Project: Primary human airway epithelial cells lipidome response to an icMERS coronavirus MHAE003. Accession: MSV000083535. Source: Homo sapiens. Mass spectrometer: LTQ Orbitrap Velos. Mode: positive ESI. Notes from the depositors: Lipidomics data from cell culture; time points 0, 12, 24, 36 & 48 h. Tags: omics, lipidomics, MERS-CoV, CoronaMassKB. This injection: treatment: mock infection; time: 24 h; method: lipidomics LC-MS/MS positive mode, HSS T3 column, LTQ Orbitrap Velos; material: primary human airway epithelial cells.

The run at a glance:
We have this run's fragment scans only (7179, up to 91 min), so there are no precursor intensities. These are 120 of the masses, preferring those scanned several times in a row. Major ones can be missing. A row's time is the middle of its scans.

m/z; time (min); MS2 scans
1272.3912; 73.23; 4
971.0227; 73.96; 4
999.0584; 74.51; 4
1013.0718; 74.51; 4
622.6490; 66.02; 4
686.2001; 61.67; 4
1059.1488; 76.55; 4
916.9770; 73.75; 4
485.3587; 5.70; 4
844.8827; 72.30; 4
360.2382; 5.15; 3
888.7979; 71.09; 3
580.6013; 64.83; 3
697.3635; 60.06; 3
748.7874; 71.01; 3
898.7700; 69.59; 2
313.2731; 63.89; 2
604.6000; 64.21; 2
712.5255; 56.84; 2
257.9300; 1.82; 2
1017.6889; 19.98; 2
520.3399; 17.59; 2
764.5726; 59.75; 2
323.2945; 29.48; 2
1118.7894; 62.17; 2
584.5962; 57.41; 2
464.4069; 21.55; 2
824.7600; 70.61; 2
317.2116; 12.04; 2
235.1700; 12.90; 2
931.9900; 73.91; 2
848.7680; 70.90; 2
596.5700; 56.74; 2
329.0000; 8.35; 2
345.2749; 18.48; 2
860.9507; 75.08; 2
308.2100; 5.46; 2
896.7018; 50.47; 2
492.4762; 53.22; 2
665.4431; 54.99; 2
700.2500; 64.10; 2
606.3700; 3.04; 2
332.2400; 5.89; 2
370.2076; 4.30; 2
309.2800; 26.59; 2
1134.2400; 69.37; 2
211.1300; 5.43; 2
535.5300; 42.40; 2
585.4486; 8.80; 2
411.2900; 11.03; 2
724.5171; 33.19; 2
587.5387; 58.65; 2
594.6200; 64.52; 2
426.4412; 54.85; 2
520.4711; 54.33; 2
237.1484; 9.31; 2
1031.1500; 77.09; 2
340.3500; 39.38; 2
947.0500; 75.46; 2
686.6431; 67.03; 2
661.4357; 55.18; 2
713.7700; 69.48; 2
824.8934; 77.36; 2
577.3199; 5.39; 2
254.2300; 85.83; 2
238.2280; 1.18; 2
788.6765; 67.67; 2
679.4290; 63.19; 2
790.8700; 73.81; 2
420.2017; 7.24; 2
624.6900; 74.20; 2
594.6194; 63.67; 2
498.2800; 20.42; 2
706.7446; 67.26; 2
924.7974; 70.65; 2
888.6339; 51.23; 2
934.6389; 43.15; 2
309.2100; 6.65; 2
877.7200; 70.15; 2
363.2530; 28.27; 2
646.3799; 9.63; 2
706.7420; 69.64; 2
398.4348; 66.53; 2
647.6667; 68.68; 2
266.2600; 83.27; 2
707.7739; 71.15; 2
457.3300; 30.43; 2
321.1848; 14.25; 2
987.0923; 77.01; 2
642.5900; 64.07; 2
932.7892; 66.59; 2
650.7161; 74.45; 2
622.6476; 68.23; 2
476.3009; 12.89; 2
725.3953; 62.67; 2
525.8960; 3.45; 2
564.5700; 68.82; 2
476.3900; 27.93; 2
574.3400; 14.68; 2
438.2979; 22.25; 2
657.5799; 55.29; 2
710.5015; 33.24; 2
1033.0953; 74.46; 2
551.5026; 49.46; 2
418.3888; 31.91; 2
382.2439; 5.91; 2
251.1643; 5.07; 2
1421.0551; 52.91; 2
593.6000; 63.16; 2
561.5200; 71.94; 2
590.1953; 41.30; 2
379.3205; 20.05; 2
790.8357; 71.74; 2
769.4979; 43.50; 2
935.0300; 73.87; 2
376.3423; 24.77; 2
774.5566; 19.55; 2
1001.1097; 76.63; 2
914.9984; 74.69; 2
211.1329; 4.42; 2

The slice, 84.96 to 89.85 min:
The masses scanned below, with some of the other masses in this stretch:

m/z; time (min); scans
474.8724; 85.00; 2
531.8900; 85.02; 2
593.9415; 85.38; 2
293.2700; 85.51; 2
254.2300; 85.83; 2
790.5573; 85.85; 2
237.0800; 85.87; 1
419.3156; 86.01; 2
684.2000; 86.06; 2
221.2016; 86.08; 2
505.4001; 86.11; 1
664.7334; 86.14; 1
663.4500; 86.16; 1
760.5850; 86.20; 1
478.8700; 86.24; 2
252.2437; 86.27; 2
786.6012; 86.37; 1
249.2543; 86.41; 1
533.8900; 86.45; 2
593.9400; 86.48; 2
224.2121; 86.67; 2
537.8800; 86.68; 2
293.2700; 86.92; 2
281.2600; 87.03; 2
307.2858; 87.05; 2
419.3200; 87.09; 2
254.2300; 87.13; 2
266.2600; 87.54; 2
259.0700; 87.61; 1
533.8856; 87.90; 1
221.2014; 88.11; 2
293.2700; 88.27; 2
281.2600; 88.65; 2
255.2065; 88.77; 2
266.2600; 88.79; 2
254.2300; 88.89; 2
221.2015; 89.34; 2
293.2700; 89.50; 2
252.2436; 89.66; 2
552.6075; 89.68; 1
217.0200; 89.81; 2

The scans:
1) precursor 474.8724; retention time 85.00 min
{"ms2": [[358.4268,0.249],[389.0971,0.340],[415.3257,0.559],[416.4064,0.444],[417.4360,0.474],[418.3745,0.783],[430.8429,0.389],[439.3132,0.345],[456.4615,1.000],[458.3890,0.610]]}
Likely inorganic or metal-containing ion. This scan alone may not settle the call. (p = 0.78)

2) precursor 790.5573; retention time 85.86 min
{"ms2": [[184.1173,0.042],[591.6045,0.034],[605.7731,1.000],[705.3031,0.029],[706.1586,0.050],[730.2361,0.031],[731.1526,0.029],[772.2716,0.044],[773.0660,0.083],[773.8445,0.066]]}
The ion is C42H81NO10P+. This scan alone may not settle the call. Much of the strong signal is not assigned to this ion.

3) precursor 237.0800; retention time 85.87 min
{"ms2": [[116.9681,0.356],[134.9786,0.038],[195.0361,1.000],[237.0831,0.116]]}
Likely inorganic or metal-containing ion. (p = 0.93)

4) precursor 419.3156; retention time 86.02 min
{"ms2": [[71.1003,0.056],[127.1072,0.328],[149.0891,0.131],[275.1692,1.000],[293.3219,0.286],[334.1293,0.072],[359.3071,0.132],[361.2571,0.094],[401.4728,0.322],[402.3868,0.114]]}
Best ion formula, uncertain: C26H43O4+. Much of the strong signal is not assigned to this ion.

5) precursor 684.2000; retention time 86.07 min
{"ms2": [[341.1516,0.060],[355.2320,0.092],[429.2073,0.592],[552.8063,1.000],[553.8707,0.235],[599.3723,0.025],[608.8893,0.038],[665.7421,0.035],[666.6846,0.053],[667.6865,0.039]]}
Likely siloxane background ion. This scan alone may not settle the call. (p = 0.93)

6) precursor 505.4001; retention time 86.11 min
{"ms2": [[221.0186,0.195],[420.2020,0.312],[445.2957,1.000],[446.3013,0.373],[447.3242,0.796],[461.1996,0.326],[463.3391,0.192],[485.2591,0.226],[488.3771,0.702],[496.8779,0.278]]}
Best ion formula, uncertain: C30H53N2O4+.

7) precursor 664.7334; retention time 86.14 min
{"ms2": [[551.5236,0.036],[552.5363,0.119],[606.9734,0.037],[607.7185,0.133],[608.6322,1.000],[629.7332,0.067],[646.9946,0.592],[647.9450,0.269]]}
Likely inorganic or metal-containing ion. This scan alone may not settle the call. (p = 0.78)

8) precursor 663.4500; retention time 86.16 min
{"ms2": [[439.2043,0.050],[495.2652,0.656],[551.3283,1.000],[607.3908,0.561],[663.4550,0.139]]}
[M+H]+ of C42H63O4P, probably Tris(2,4-di-tert-butylphenyl)phosphate, CC(C)(C)c1ccc(OP(=O)(Oc2ccc(C(C)(C)C)cc2C(C)(C)C)Oc2ccc(C(C)(C)C)cc2C(C)(C)C)c(C(C)(C)C)c1. (p = 0.80). Class: Organic phosphoric acids and derivatives.
Peaks:
- 663.4550 precursor
- 607.3908 C38H56O4P+ loss of C4H8
- 551.3283 C34H48O4P+
- 495.2652 C30H40O4P+
- 439.2043 C26H32O4P+
Possible structures for C42H63O4P [M+H]+ (probability):
- Tris(2,4-di-tert-butylphenyl)phosphate, CC(C)(C)c1ccc(OP(=O)(Oc2ccc(C(C)(C)C)cc2C(C)(C)C)Oc2ccc(C(C)(C)C)cc2C(C)(C)C)c(C(C)(C)C)c1: 0.80
- tris(3,5-ditert-butylphenyl) phosphate, CC(C)(C)c1cc(OP(=O)(Oc2cc(C(C)(C)C)cc(C(C)(C)C)c2)Oc2cc(C(C)(C)C)cc(C(C)(C)C)c2)cc(C(C)(C)C)c1: 0.04
- not listed: 0.16

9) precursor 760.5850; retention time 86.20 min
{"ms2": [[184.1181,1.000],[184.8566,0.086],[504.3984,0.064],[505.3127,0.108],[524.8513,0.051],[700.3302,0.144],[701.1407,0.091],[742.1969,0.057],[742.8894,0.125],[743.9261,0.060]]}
The ion is C42H83NO8P+. This scan alone may not settle the call. Much of the strong signal is not assigned to this ion.

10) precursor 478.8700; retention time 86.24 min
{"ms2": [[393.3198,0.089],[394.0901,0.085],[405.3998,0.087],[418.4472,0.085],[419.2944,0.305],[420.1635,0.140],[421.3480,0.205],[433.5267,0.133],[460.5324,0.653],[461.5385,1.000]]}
Likely inorganic or metal-containing ion. This scan alone may not settle the call. (p = 0.78)

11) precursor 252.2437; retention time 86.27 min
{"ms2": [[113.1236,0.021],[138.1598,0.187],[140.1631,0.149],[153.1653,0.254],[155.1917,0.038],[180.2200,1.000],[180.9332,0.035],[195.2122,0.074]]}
The ion is C15H30N3+. This scan alone may not settle the call. Much of the strong signal is not assigned to this ion.

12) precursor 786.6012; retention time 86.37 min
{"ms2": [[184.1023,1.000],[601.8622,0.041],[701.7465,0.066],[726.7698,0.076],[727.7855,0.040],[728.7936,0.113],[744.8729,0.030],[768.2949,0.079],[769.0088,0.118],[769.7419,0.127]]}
Best ion formula, uncertain: C44H85NO8P+. This scan alone may not settle the call. (p = 0.84)

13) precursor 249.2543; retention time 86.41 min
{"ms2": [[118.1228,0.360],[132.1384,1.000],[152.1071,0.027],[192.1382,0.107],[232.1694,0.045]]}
Low-mass fragments fit 132.1384 C7H18NO+, 118.1228 C6H16NO+. No confident formula. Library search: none.

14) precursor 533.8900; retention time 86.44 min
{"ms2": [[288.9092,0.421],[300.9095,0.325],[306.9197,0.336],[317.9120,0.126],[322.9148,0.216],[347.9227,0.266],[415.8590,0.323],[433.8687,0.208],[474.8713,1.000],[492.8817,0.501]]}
Likely inorganic or metal-containing ion. (p = 0.80)

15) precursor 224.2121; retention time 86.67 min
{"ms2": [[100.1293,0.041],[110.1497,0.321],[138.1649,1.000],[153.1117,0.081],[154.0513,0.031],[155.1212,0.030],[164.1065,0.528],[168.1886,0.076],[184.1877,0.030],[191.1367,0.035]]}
The ion is C13H26N3+. This scan alone may not settle the call. Much of the strong signal is not assigned to this ion.

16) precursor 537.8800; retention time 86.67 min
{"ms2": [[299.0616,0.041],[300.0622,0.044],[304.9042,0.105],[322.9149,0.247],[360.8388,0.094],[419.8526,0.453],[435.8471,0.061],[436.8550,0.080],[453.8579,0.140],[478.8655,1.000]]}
Likely inorganic or metal-containing ion. (p = 0.80)

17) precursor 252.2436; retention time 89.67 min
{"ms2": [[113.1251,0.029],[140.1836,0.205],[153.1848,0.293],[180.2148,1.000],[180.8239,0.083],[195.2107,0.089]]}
The ion is C15H30N3+. This scan alone may not settle the call. Much of the strong signal is not assigned to this ion.

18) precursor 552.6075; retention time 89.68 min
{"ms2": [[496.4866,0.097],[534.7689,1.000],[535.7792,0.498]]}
Best ion formula, uncertain: C37H78NO+.

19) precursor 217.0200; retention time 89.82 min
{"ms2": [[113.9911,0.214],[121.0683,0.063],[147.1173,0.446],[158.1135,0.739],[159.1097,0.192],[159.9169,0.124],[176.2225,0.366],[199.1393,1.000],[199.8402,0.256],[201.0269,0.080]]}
No confident formula. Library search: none.

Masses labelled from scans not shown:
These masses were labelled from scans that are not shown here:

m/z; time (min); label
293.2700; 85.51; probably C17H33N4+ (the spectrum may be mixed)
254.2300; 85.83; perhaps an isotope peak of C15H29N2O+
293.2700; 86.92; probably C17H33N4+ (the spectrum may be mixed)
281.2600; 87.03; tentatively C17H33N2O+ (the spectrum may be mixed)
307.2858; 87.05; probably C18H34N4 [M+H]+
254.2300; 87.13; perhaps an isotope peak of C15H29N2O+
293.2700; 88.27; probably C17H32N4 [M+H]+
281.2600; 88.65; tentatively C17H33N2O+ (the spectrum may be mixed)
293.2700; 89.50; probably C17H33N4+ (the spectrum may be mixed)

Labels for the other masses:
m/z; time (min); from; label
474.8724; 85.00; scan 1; probably an inorganic or metal-containing ion
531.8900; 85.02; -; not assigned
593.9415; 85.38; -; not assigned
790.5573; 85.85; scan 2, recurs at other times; probably C42H81NO10P+ (the spectrum may be mixed) (perhaps background, or a peak's tail)
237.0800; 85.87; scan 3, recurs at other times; probably an inorganic or metal-containing ion (perhaps background, or a peak's tail)
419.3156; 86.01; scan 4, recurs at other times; tentatively C26H43O4+ (the spectrum may be mixed) (perhaps background, or a peak's tail)
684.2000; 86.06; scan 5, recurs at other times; probably a siloxane background ion (perhaps background, or a peak's tail)
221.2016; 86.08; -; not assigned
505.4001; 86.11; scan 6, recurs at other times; tentatively C30H53N2O4+ (perhaps background, or a peak's tail)
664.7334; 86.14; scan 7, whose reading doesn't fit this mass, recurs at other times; not assigned (perhaps background, or a peak's tail)
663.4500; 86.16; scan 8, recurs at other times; likely Tris(2,4-di-tert-butylphenyl)phosphate, C42H63O4P [M+H]+, usually a lab contaminant (perhaps background, or a peak's tail)
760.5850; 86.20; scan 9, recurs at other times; probably C42H83NO8P+ (the spectrum may be mixed) (perhaps background, or a peak's tail)
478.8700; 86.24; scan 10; probably an inorganic or metal-containing ion
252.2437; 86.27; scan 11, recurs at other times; probably C15H30N3+ (the spectrum may be mixed) (perhaps background, or a peak's tail)
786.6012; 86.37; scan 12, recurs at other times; tentatively C44H85NO8P+ (perhaps background, or a peak's tail)
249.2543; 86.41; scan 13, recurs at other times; not assigned (perhaps background, or a peak's tail)
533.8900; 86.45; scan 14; probably an inorganic or metal-containing ion
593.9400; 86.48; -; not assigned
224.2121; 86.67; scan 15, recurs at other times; probably C13H26N3+ (the spectrum may be mixed) (perhaps background, or a peak's tail)
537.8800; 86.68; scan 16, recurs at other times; probably an inorganic or metal-containing ion (perhaps background, or a peak's tail)
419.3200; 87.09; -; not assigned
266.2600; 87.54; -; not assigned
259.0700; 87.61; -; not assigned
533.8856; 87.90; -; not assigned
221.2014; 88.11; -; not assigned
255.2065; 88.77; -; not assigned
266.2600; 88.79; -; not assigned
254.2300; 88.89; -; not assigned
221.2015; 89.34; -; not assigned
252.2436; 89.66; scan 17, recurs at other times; probably C15H30N3+ (the spectrum may be mixed) (perhaps background, or a peak's tail)
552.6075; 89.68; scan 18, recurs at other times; tentatively C37H78NO+ (perhaps background, or a peak's tail)
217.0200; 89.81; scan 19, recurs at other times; not assigned (perhaps background, or a peak's tail)